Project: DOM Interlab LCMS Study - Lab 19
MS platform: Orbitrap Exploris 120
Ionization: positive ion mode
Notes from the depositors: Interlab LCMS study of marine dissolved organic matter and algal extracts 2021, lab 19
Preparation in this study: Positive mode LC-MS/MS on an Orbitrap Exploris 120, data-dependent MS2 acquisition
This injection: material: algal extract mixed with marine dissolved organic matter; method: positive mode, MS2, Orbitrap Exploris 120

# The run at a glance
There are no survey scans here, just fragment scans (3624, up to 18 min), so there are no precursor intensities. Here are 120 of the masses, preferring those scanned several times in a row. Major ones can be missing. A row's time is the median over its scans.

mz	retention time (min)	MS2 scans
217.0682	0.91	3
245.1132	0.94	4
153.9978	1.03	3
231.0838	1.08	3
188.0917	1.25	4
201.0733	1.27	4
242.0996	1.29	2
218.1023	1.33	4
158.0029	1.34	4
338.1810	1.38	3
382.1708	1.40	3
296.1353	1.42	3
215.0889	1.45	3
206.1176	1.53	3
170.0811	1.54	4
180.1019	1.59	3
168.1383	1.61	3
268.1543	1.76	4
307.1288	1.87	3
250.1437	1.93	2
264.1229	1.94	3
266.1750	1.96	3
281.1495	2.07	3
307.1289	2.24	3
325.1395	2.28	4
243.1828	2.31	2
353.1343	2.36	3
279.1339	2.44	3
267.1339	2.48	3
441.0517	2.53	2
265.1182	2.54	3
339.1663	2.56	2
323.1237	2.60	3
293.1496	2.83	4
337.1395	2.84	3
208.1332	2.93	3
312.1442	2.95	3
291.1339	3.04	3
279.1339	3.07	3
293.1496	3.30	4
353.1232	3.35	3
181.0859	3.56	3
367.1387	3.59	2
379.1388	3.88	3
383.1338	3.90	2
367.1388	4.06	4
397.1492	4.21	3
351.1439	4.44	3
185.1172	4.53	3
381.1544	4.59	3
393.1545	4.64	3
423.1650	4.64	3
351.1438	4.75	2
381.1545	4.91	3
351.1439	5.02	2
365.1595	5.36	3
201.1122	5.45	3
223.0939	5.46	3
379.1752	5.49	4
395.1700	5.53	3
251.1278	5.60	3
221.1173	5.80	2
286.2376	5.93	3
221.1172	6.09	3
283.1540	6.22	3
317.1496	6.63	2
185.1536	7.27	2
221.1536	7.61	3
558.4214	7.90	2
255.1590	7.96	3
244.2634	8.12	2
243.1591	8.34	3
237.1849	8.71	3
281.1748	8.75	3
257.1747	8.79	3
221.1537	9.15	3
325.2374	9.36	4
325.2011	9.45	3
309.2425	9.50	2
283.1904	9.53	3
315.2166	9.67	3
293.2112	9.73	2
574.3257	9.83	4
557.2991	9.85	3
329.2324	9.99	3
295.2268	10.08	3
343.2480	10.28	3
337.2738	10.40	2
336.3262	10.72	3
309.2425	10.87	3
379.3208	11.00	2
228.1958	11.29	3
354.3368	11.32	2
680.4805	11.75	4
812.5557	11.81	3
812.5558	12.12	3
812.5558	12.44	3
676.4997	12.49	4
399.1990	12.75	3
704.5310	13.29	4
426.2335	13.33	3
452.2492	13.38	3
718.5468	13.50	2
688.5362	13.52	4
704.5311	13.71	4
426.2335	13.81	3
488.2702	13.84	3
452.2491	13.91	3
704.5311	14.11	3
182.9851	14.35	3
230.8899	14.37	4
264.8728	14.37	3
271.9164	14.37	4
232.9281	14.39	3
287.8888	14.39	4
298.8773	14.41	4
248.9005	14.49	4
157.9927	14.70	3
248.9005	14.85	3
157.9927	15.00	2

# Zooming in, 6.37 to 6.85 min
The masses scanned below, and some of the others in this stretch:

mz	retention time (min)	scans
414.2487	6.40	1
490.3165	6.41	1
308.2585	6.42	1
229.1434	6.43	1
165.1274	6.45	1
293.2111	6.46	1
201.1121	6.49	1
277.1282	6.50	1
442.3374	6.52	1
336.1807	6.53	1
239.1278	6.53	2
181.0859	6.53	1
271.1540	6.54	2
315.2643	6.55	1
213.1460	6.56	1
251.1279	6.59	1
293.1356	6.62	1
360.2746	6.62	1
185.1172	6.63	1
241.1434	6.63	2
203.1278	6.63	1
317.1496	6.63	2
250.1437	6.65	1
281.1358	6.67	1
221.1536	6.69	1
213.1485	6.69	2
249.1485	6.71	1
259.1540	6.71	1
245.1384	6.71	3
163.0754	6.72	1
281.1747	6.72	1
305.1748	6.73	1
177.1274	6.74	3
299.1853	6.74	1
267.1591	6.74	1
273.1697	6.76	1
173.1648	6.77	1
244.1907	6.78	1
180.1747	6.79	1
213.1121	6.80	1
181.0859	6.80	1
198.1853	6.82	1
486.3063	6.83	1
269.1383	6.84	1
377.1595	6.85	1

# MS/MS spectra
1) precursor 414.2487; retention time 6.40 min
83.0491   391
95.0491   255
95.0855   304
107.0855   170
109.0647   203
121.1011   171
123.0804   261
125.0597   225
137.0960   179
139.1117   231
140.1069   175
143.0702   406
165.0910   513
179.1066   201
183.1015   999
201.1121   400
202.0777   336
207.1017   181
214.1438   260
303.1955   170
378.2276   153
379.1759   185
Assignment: C21H36NO7+; most likely C21H35NO7 as [M+H]+. No structure assigned.
Peak assignments: m/z 378.2276 C21H32NO5+ loss of 2 H2O | m/z 303.1955 C19H27O3+ | m/z 214.1438 C11H20NO3+ | m/z 207.1017 C12H15O3+ | m/z 201.1121 C10H17O4+ | m/z 183.1015 C10H15O3+ | m/z 179.1066 C11H15O2+ | m/z 165.0910 C10H13O2+ | m/z 143.0702 C7H11O3+ | m/z 140.1069 C8H14NO+ | m/z 139.1117 C9H15O+ | m/z 125.0597 C7H9O2+ | m/z 109.0647 C7H9O+ | m/z 107.0855 C8H11+ | m/z 95.0855 C7H11+ | m/z 95.0491 C6H7O+ | m/z 83.0491 C5H7O+

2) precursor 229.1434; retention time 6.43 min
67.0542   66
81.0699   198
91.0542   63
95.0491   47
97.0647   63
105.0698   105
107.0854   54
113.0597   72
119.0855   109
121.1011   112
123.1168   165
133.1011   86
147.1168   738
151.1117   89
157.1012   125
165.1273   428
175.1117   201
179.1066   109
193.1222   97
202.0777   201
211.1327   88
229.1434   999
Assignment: Likely the lipid FA 12:2;O2 (C12H20O4, [M+H]+).
Peak assignments: m/z 229.1434 precursor | m/z 211.1327 C12H19O3+ loss of H2O | m/z 193.1222 C12H17O2+ loss of 2 H2O | m/z 179.1066 C11H15O2+ | m/z 175.1117 C12H15O+ loss of 3 H2O | m/z 165.1273 C11H17O+ loss of CH2O2 + H2O | m/z 157.1012 C12H13+ | m/z 151.1117 C10H15O+ loss of C2H6O3 | m/z 147.1168 C11H15+ | m/z 133.1011 C10H13+ | m/z 119.0855 C9H11+ | m/z 113.0597 C6H9O2+ | m/z 107.0854 C8H11+ | m/z 105.0698 C8H9+ | m/z 97.0647 C6H9O+ | m/z 95.0491 C6H7O+ | m/z 91.0542 C7H7+ | m/z 81.0699 C6H9+ | m/z 67.0542 C5H7+

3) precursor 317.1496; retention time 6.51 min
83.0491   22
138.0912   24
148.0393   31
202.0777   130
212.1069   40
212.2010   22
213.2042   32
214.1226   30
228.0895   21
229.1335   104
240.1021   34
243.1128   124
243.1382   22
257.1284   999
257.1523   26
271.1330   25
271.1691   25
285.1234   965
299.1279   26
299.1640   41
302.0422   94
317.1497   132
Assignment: C17H21N2O4+; most likely C17H20N2O4 as [M+H]+. No structure assigned.
Peak assignments: m/z 317.1497 precursor | m/z 285.1234 C16H17N2O3+ loss of CH4O | m/z 257.1284 C15H17N2O2+ loss of C2H4O2 | m/z 243.1128 C14H15N2O2+ loss of C3H6O2 | m/z 229.1335 C14H17N2O+ loss of C3H4O3

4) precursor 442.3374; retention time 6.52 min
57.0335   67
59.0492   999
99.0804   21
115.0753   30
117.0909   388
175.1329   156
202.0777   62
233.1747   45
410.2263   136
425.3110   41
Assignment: Likely PPG (7), CC(O)COC(C)COC(C)COC(C)COC(C)COC(C)COC(C)CO (C21H44O8, [M+NH4]+). Class: Organooxygen compounds.
Peak assignments: m/z 425.3110 C21H45O8+ loss of NH3 | m/z 233.1747 C12H25O4+ | m/z 175.1329 C9H19O3+ | m/z 117.0909 C6H13O2+ | m/z 59.0492 C3H7O+ | m/z 57.0335 C3H5O+
Possible structures for C21H44O8 [M+NH4]+ (probability): 0.85 PPG (7), CC(O)COC(C)COC(C)COC(C)COC(C)COC(C)COC(C)CO | 0.03 CC(O)COCC(C)OCC(C)OCC(C)OCC(C)OCC(C)OCC(C)O | 0.12 not listed

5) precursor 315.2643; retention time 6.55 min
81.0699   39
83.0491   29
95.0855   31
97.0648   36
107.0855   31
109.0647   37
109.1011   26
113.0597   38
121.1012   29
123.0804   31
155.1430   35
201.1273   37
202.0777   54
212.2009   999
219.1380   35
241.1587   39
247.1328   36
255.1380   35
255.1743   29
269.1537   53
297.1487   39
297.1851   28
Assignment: Tentatively 2-[3-(decanoylamino)propyl-dimethylazaniumyl]acetate, CCCCCCCCCC(=O)NCCC[N+](C)(C)CC(=O)[O-] (C17H34N2O3, [M+H]+).
Peak assignments: m/z 212.2009 C13H26NO+
Possible structures for C17H34N2O3 [M+H]+ (probability): 0.67 2-[3-(decanoylamino)propyl-dimethylazaniumyl]acetate, CCCCCCCCCC(=O)NCCC[N+](C)(C)CC(=O)[O-] | 0.33 not listed

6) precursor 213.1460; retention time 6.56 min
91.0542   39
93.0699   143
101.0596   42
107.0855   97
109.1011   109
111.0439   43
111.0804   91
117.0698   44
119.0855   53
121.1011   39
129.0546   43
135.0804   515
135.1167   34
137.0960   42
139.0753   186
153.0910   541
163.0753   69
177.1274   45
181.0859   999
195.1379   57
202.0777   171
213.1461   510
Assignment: Fragments with one fitting formula: 153.0910 C9H13O2+, 139.0753 C8H11O2+.

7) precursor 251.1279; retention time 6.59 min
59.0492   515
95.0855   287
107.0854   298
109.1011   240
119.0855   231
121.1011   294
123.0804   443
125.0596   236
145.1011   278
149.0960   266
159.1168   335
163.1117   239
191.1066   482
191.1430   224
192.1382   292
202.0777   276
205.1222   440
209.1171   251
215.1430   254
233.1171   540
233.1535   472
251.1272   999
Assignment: The ion is C14H19O4+.
Peak assignments: m/z 251.1272 precursor | m/z 233.1171 C14H17O3+ loss of H2O | m/z 209.1171 C12H17O3+ loss of C2H2O | m/z 205.1222 C13H17O2+ loss of CH2O2 | m/z 191.1066 C12H15O2+ loss of C2H4O2 | m/z 163.1117 C11H15O+ loss of C3H4O3 | m/z 159.1168 C12H15+ loss of C2H4O4 | m/z 149.0960 C10H13O+ | m/z 145.1011 C11H13+ | m/z 125.0596 C7H9O2+ | m/z 119.0855 C9H11+ | m/z 109.1011 C8H13+ | m/z 107.0854 C8H11+ | m/z 95.0855 C7H11+ | m/z 59.0492 C3H7O+

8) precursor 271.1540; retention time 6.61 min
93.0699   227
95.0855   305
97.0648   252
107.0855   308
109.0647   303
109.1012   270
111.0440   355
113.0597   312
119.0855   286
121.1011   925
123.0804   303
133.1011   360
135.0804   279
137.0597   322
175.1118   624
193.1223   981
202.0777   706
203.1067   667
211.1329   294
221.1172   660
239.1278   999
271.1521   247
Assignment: C14H23O5+; most likely C14H22O5 as [M+H]+. No structure assigned.
Peak assignments: m/z 271.1521 precursor | m/z 239.1278 C13H19O4+ loss of CH4O | m/z 221.1172 C13H17O3+ | m/z 211.1329 C12H19O3+ loss of C2H4O2 | m/z 203.1067 C13H15O2+ | m/z 193.1223 C12H17O2+ loss of C2H6O3 | m/z 175.1118 C12H15O+ | m/z 137.0597 C8H9O2+ | m/z 135.0804 C9H11O+ | m/z 133.1011 C10H13+ | m/z 119.0855 C9H11+ | m/z 113.0597 C6H9O2+ | m/z 111.0440 C6H7O2+ | m/z 109.1012 C8H13+ | m/z 109.0647 C7H9O+ | m/z 107.0855 C8H11+ | m/z 97.0648 C6H9O+ | m/z 95.0855 C7H11+ | m/z 93.0699 C7H9+

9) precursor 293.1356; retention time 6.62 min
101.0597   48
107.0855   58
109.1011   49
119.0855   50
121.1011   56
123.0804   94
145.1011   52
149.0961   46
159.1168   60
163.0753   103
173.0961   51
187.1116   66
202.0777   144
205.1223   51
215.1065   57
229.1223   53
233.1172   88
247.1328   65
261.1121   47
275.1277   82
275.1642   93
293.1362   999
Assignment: Comes out with scan 8, and together they fit one molecule, C14H22O5, as [M+H]+ there and [M+Na]+ here. So this ion is probably C14H22NaO5+.
Peak assignments: m/z 293.1362 precursor | m/z 233.1172 C14H17O3+ | m/z 215.1065 C14H15O2+ | m/z 205.1223 C13H17O2+ | m/z 187.1116 C13H15O+ | m/z 173.0961 C12H13O+ | m/z 163.0753 C10H11O2+ | m/z 159.1168 C12H15+ | m/z 149.0961 C10H13O+ | m/z 145.1011 C11H13+ | m/z 119.0855 C9H11+ | m/z 109.1011 C8H13+ | m/z 107.0855 C8H11+ | m/z 101.0597 C5H9O2+

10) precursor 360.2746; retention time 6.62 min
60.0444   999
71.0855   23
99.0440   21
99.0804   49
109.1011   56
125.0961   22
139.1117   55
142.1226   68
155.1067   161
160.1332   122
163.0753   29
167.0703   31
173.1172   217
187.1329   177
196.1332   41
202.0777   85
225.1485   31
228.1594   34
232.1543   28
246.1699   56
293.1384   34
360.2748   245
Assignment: C19H38NO5+; most likely C19H37NO5 as [M+H]+. No structure assigned.
Peak assignments: m/z 360.2748 precursor | m/z 246.1699 C12H24NO4+ | m/z 196.1332 C11H18NO2+ | m/z 187.1329 C10H19O3+ | m/z 173.1172 C9H17O3+ | m/z 160.1332 C8H18NO2+ | m/z 155.1067 C9H15O2+ | m/z 142.1226 C8H16NO+ | m/z 139.1117 C9H15O+ | m/z 109.1011 C8H13+ | m/z 99.0804 C6H11O+ | m/z 60.0444 C2H6NO+

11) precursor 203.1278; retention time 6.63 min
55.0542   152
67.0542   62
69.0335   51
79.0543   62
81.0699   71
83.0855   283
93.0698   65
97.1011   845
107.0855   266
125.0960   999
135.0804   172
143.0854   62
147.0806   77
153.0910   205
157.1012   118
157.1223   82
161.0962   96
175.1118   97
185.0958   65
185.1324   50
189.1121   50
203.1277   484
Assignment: [M+H]+ of C10H18O4; a weak lead is COC(=O)CCCCCCCC(=O)O or something close to it.
Peak assignments: m/z 203.1277 precursor | m/z 189.1121 C9H17O4+ loss of CH2 | m/z 157.1223 C9H17O2+ loss of CH2O2 | m/z 153.0910 C9H13O2+ | m/z 135.0804 C9H11O+ | m/z 125.0960 C8H13O+ loss of C2H6O3 | m/z 107.0855 C8H11+ | m/z 97.1011 C7H13+ | m/z 93.0698 C7H9+ | m/z 83.0855 C6H11+ | m/z 81.0699 C6H9+ | m/z 79.0543 C6H7+ | m/z 69.0335 C4H5O+ | m/z 67.0542 C5H7+ | m/z 55.0542 C4H7+
Possible structures for C10H18O4 [M+H]+ (probability): 0.38 COC(=O)CCCCCCCC(=O)O | 0.09 Sebacic acid, O=C(O)CCCCCCCCC(=O)O | 0.53 not listed

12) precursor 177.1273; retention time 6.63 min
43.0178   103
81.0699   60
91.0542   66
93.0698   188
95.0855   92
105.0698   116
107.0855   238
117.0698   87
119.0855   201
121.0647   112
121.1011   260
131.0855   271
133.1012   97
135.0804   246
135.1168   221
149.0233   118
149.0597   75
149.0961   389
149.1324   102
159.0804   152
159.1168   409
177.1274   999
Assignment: The ion is C12H17O+.
Peak assignments: m/z 177.1274 precursor | m/z 159.1168 C12H15+ loss of H2O | m/z 149.1324 C11H17+ loss of CO | m/z 149.0961 C10H13O+ loss of C2H4 | m/z 135.1168 C10H15+ loss of C2H2O | m/z 135.0804 C9H11O+ loss of C3H6 | m/z 133.1012 C10H13+ loss of C2H4O | m/z 131.0855 C10H11+ loss of C2H6O | m/z 121.0647 C8H9O+ loss of C4H8 | m/z 119.0855 C9H11+ loss of C3H6O | m/z 117.0698 C9H9+ loss of C3H8O | m/z 107.0855 C8H11+ loss of C4H6O | m/z 105.0698 C8H9+ loss of C4H8O | m/z 95.0855 C7H11+ loss of C5H6O | m/z 93.0698 C7H9+ loss of C5H8O | m/z 91.0542 C7H7+ loss of C5H10O | m/z 81.0699 C6H9+ loss of C6H8O | m/z 43.0178 C2H3O+

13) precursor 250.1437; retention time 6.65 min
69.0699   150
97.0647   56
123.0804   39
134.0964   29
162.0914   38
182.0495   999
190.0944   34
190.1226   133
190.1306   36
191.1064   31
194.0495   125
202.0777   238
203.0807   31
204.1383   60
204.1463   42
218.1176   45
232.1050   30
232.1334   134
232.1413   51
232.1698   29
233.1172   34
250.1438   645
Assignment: Tentative composition C14H20NO3+.

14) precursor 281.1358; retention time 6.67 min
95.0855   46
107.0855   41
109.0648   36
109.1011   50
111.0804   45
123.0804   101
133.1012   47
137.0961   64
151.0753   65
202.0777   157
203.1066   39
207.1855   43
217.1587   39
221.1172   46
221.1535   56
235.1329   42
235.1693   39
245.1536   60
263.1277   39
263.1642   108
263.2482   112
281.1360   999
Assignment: The ion is C13H22NaO5+. Another ion of the same compound would help confirm this.
Peak assignments: m/z 281.1360 precursor | m/z 221.1172 C13H17O3+ | m/z 203.1066 C13H15O2+ | m/z 151.0753 C9H11O2+ | m/z 133.1012 C10H13+ | m/z 111.0804 C7H11O+ | m/z 109.1011 C8H13+ | m/z 109.0648 C7H9O+ | m/z 107.0855 C8H11+ | m/z 95.0855 C7H11+

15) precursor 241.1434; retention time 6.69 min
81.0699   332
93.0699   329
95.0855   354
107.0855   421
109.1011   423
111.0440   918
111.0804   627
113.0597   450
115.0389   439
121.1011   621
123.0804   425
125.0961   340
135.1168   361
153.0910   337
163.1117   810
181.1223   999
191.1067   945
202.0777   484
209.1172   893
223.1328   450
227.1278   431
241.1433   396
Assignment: C13H21O4+; most likely C13H20O4 as [M+H]+. No structure assigned.
Peak assignments: m/z 241.1433 precursor | m/z 227.1278 C12H19O4+ loss of CH2 | m/z 223.1328 C13H19O3+ loss of H2O | m/z 209.1172 C12H17O3+ loss of CH4O | m/z 191.1067 C12H15O2+ | m/z 181.1223 C11H17O2+ loss of C2H4O2 | m/z 163.1117 C11H15O+ loss of C2H6O3 | m/z 153.0910 C9H13O2+ loss of C4H8O2 | m/z 135.1168 C10H15+ | m/z 125.0961 C8H13O+ | m/z 115.0389 C5H7O3+ | m/z 113.0597 C6H9O2+ | m/z 111.0804 C7H11O+ | m/z 111.0440 C6H7O2+ | m/z 109.1011 C8H13+ | m/z 107.0855 C8H11+ | m/z 95.0855 C7H11+ | m/z 93.0699 C7H9+ | m/z 81.0699 C6H9+

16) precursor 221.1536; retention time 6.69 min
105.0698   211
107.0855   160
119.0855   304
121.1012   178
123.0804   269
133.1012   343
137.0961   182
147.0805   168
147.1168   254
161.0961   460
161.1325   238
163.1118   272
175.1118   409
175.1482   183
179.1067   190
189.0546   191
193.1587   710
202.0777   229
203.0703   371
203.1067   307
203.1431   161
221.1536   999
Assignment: The ion is C14H21O2+.
Peak assignments: m/z 221.1536 precursor | m/z 203.1431 C14H19O+ loss of H2O | m/z 193.1587 C13H21O+ loss of CO | m/z 179.1067 C11H15O2+ loss of C3H6 | m/z 175.1482 C13H19+ loss of CH2O2 | m/z 175.1118 C12H15O+ loss of C2H6O | m/z 163.1118 C11H15O+ loss of C3H6O | m/z 161.1325 C12H17+ loss of C2H4O2 | m/z 161.0961 C11H13O+ loss of C3H8O | m/z 147.1168 C11H15+ loss of C3H6O2 | m/z 147.0805 C10H11O+ loss of C4H10O | m/z 133.1012 C10H13+ loss of C4H8O2 | m/z 119.0855 C9H11+ | m/z 107.0855 C8H11+ | m/z 105.0698 C8H9+

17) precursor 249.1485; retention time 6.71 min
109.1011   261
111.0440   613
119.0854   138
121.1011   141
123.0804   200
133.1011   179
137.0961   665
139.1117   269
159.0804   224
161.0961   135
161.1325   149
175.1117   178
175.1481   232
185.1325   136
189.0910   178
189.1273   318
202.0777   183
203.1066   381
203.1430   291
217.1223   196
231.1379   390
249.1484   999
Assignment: The ion is C15H21O3+.
Peak assignments: m/z 249.1484 precursor | m/z 231.1379 C15H19O2+ loss of H2O | m/z 217.1223 C14H17O2+ loss of CH4O | m/z 203.1430 C14H19O+ loss of CH2O2 | m/z 203.1066 C13H15O2+ loss of C2H6O | m/z 189.1273 C13H17O+ loss of C2H4O2 | m/z 189.0910 C12H13O2+ loss of C3H8O | m/z 185.1325 C14H17+ loss of CH2O2 + H2O | m/z 175.1481 C13H19+ loss of C2H2O3 | m/z 175.1117 C12H15O+ loss of C3H6O2 | m/z 161.1325 C12H17+ loss of C3H4O3 | m/z 161.0961 C11H13O+ loss of C4H8O2 | m/z 159.0804 C11H11O+ loss of C4H10O2 | m/z 139.1117 C9H15O+ | m/z 133.1011 C10H13+ | m/z 119.0854 C9H11+ | m/z 111.0440 C6H7O2+ | m/z 109.1011 C8H13+

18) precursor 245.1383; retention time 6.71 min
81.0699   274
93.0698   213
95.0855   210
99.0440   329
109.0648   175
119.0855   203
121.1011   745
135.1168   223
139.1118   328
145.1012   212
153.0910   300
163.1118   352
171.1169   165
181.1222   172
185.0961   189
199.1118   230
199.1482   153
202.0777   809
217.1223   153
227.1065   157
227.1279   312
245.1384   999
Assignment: C12H21O5+; most likely C12H20O5 as [M+H]+. No structure assigned.
Peak assignments: m/z 245.1384 precursor | m/z 227.1279 C12H19O4+ loss of H2O | m/z 181.1222 C11H17O2+ loss of CH2O2 + H2O | m/z 163.1118 C11H15O+ | m/z 153.0910 C9H13O2+ loss of C3H8O3 | m/z 145.1012 C11H13+ | m/z 139.1118 C9H15O+ | m/z 135.1168 C10H15+ | m/z 119.0855 C9H11+ | m/z 109.0648 C7H9O+ | m/z 99.0440 C5H7O2+ | m/z 95.0855 C7H11+ | m/z 93.0698 C7H9+ | m/z 81.0699 C6H9+

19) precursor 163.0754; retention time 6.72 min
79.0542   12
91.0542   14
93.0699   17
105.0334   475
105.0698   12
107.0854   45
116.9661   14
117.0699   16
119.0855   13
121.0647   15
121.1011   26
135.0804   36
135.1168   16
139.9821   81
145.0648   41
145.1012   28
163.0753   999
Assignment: The ion is C10H11O2+.
Peak assignments: m/z 163.0753 precursor | m/z 145.0648 C10H9O+ loss of H2O | m/z 135.0804 C9H11O+ loss of CO | m/z 107.0854 C8H11+ loss of C2O2 | m/z 105.0334 C7H5O+ loss of C3H6O
Possible structures for C10H10O2 [M+H]+ (probability): 0.21 Allyl benzoate, C=CCOC(=O)c1ccccc1 | 0.10 Benzoylacetone, CC(=O)CC(=O)c1ccccc1 | 0.06 cyclopropyl benzoate, O=C(OC1CC1)c1ccccc1 | 0.63 not listed

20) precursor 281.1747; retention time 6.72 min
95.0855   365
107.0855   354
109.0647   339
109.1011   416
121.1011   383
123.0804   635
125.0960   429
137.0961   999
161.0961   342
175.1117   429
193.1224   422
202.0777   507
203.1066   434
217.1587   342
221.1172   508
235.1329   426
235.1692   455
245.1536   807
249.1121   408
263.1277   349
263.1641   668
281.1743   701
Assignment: Tentative composition C16H25O4+.
Peak assignments: m/z 281.1743 precursor | m/z 263.1641 C16H23O3+ loss of H2O | m/z 245.1536 C16H21O2+ loss of 2 H2O | m/z 235.1692 C15H23O2+ loss of CH2O2 | m/z 235.1329 C14H19O3+ loss of C2H6O | m/z 221.1172 C13H17O3+ loss of C3H8O | m/z 217.1587 C15H21O+ loss of CH2O2 + H2O | m/z 203.1066 C13H15O2+ | m/z 193.1224 C12H17O2+ loss of C4H8O2 | m/z 175.1117 C12H15O+ | m/z 161.0961 C11H13O+ | m/z 125.0960 C8H13O+ | m/z 109.1011 C8H13+ | m/z 109.0647 C7H9O+ | m/z 107.0855 C8H11+ | m/z 95.0855 C7H11+

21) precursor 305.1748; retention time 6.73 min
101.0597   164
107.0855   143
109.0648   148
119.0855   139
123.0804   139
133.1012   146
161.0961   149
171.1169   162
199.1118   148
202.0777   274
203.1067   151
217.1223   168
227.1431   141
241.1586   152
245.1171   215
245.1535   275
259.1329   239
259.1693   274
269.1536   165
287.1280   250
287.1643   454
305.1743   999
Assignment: The ion is C18H25O4+.
Peak assignments: m/z 305.1743 precursor | m/z 287.1643 C18H23O3+ loss of H2O | m/z 269.1536 C18H21O2+ loss of 2 H2O | m/z 259.1693 C17H23O2+ loss of CH2O2 | m/z 259.1329 C16H19O3+ loss of C2H6O | m/z 245.1535 C16H21O2+ loss of C2H4O2 | m/z 245.1171 C15H17O3+ loss of C3H8O | m/z 241.1586 C17H21O+ loss of CH2O2 + H2O | m/z 227.1431 C16H19O+ loss of C2H6O3 | m/z 217.1223 C14H17O2+ loss of C4H8O2 | m/z 203.1067 C13H15O2+ | m/z 199.1118 C14H15O+ | m/z 171.1169 C13H15+ | m/z 161.0961 C11H13O+ | m/z 133.1012 C10H13+ | m/z 119.0855 C9H11+ | m/z 109.0648 C7H9O+ | m/z 107.0855 C8H11+ | m/z 101.0597 C5H9O2+

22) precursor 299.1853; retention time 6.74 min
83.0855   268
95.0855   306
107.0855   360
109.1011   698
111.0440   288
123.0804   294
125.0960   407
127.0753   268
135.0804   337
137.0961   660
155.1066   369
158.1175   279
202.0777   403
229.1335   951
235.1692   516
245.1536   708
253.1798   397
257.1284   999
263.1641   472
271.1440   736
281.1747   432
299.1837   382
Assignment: The ion is C16H27O5+.
Peak assignments: m/z 299.1837 precursor | m/z 281.1747 C16H25O4+ loss of H2O | m/z 263.1641 C16H23O3+ loss of 2 H2O | m/z 253.1798 C15H25O3+ loss of CH2O2 | m/z 245.1536 C16H21O2+ loss of 3 H2O | m/z 235.1692 C15H23O2+ loss of CH2O2 + H2O | m/z 155.1066 C9H15O2+ | m/z 135.0804 C9H11O+ | m/z 127.0753 C7H11O2+ | m/z 125.0960 C8H13O+ | m/z 111.0440 C6H7O2+ | m/z 109.1011 C8H13+ | m/z 107.0855 C8H11+ | m/z 95.0855 C7H11+ | m/z 83.0855 C6H11+

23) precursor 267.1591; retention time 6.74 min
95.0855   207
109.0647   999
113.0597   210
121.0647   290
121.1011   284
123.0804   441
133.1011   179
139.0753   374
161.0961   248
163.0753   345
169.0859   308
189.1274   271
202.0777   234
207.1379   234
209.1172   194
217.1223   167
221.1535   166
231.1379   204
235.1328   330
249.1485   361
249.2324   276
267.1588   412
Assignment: The ion is C15H23O4+.
Peak assignments: m/z 267.1588 precursor | m/z 249.1485 C15H21O3+ loss of H2O | m/z 235.1328 C14H19O3+ loss of CH4O | m/z 231.1379 C15H19O2+ loss of 2 H2O | m/z 221.1535 C14H21O2+ loss of CH2O2 | m/z 217.1223 C14H17O2+ | m/z 209.1172 C12H17O3+ loss of C3H6O | m/z 207.1379 C13H19O2+ loss of C2H4O2 | m/z 189.1274 C13H17O+ loss of C2H6O3 | m/z 169.0859 C9H13O3+ loss of C6H10O | m/z 163.0753 C10H11O2+ | m/z 161.0961 C11H13O+ | m/z 139.0753 C8H11O2+ | m/z 133.1011 C10H13+ | m/z 121.0647 C8H9O+ | m/z 113.0597 C6H9O2+ | m/z 109.0647 C7H9O+ | m/z 95.0855 C7H11+

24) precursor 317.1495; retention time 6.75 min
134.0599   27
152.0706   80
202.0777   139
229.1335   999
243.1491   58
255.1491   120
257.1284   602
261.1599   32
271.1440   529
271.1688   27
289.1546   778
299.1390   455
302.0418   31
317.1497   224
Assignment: C17H21N2O4+; most likely C17H20N2O4 as [M+H]+. No structure assigned. Class: Tetrapyrroles and derivatives.
Peak assignments: m/z 317.1497 precursor | m/z 299.1390 C17H19N2O3+ loss of H2O | m/z 289.1546 C16H21N2O3+ loss of CO | m/z 271.1440 C16H19N2O2+ loss of CH2O2 | m/z 257.1284 C15H17N2O2+ loss of C2H4O2 | m/z 255.1491 C16H19N2O+ loss of CH2O3 | m/z 243.1491 C15H19N2O+ loss of C2H2O3 | m/z 229.1335 C14H17N2O+ loss of C3H4O3 | m/z 152.0706 C8H10NO2+
Possible structures for C17H20N2O4 [M+H]+ (probability): 0.11 CCC1=C(C)C(=O)NC1=Cc1[nH]c(C=O)c(CCC(=O)O)c1C (in silico) | 0.05 CCC1=C(C)C(=Cc2[nH]c(C=O)c(CCC(=O)O)c2C)NC1=O (in silico) | 0.84 not listed

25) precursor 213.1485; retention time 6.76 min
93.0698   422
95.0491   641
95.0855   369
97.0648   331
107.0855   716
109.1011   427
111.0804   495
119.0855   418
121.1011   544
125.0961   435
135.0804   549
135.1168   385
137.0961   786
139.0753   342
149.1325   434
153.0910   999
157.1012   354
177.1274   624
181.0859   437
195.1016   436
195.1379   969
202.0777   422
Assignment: The ion is C12H21O3+.
Peak assignments: m/z 195.1379 C12H19O2+ loss of H2O | m/z 177.1274 C12H17O+ loss of 2 H2O | m/z 153.0910 C9H13O2+ loss of C3H8O | m/z 149.1325 C11H17+ loss of CH2O2 + H2O | m/z 139.0753 C8H11O2+ loss of C4H10O | m/z 135.1168 C10H15+ loss of C2H6O3 | m/z 135.0804 C9H11O+ | m/z 125.0961 C8H13O+ loss of C4H8O2 | m/z 119.0855 C9H11+ | m/z 111.0804 C7H11O+ | m/z 109.1011 C8H13+ | m/z 107.0855 C8H11+ | m/z 97.0648 C6H9O+ | m/z 95.0855 C7H11+ | m/z 95.0491 C6H7O+ | m/z 93.0698 C7H9+

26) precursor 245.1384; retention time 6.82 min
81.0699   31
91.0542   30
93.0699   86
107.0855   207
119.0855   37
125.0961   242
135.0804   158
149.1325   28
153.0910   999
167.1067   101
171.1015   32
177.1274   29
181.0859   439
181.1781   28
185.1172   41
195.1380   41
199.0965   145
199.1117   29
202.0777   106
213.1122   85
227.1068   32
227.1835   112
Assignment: [M+H]+ of C12H20O5; a weak lead is dimethyl 4-oxodecanedioate, COC(=O)CCCCCC(=O)CCC(=O)OC or something close to it.
Peak assignments: m/z 213.1122 C11H17O4+ loss of CH4O | m/z 199.0965 C10H15O4+ loss of C2H6O | m/z 185.1172 C10H17O3+ loss of C2H4O2 | m/z 181.0859 C10H13O3+ | m/z 167.1067 C10H15O2+ loss of C2H6O3 | m/z 153.0910 C9H13O2+ loss of C3H8O3 | m/z 135.0804 C9H11O+ | m/z 125.0961 C8H13O+ | m/z 107.0855 C8H11+ | m/z 93.0699 C7H9+
Possible structures for C12H20O5 [M+H]+ (probability): 0.38 dimethyl 4-oxodecanedioate, COC(=O)CCCCCC(=O)CCC(=O)OC | 0.04 dimethyl 5-oxodecanedioate, COC(=O)CCCCC(=O)CCCC(=O)OC | 0.03 dimethyl 2-(3-oxobutyl)hexanedioate, COC(=O)CCCC(CCC(C)=O)C(=O)OC | 0.55 not listed

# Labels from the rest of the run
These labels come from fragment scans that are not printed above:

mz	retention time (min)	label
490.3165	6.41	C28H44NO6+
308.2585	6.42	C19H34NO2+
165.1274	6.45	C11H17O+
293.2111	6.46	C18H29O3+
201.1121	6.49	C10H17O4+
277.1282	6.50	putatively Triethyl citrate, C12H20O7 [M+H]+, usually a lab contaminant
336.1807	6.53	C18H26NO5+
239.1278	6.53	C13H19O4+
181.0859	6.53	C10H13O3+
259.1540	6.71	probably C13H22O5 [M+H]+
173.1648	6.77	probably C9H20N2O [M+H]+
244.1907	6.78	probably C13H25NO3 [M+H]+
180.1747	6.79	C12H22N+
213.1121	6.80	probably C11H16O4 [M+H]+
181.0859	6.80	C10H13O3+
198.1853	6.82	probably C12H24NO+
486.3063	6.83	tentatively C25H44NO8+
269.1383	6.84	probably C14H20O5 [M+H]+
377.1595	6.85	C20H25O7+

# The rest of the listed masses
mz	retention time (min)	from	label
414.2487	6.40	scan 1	probably C21H35NO7 [M+H]+
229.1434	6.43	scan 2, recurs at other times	likely FA 12:2;O2, C12H20O4 [M+H]+ (perhaps background, or a peak's tail)
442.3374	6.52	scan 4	likely PPG (7), C21H44O8 [M+NH4]+, usually a lab contaminant
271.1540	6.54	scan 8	probably C14H22O5 [M+H]+
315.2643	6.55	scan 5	tentatively 2-[3-(decanoylamino)propyl-dimethylazaniumyl]acetate, C17H34N2O3 [M+H]+, usually a lab contaminant
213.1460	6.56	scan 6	not assigned
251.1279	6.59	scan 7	C14H19O4+
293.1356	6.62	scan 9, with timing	probably [M+Na]+ of the molecule that gives 271.1540 (C14H22O5)
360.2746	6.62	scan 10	probably C19H37NO5 [M+H]+
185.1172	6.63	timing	probably [M+H-H2O]+ of the molecule that gives 203.1278 (tentatively COC(=O)CCCCCCCC(=O)O or an isomer)
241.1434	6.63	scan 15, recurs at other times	probably C13H20O4 [M+H]+ (perhaps background, or a peak's tail)
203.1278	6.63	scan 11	tentatively COC(=O)CCCCCCCC(=O)O or an isomer, C10H18O4 [M+H]+
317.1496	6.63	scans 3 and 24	probably C17H20N2O4 [M+H]+
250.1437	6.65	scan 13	tentatively C14H20NO3+
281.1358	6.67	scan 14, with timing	probably [M+Na]+ of the molecule that gives 259.1540 (C13H22O5)
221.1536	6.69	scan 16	C14H21O2+
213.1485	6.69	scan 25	C12H21O3+
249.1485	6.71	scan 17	C15H21O3+
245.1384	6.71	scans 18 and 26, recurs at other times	tentatively dimethyl 4-oxodecanedioate or an isomer, C12H20O5 [M+H]+ (perhaps background, or a peak's tail)
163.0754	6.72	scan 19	C10H11O2+
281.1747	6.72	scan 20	tentatively C16H25O4+
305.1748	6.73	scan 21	C18H25O4+
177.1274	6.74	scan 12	C12H17O+
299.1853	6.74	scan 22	C16H27O5+
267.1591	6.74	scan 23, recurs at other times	C15H23O4+ (perhaps background, or a peak's tail)
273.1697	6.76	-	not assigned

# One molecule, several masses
- At 6.54 min, 2 masses probably come from one molecule, C14H22O5: 271.1540 [M+H]+ and 293.1356 [M+Na]+.
- At 6.63 min, 2 masses probably come from one molecule, tentatively COC(=O)CCCCCCCC(=O)O or an isomer (C10H18O4): 203.1278 [M+H]+ and 185.1172 [M+H-H2O]+.
- At 6.71 min, 2 masses probably come from one molecule, C13H22O5: 259.1540 [M+H]+ and 281.1358 [M+Na]+.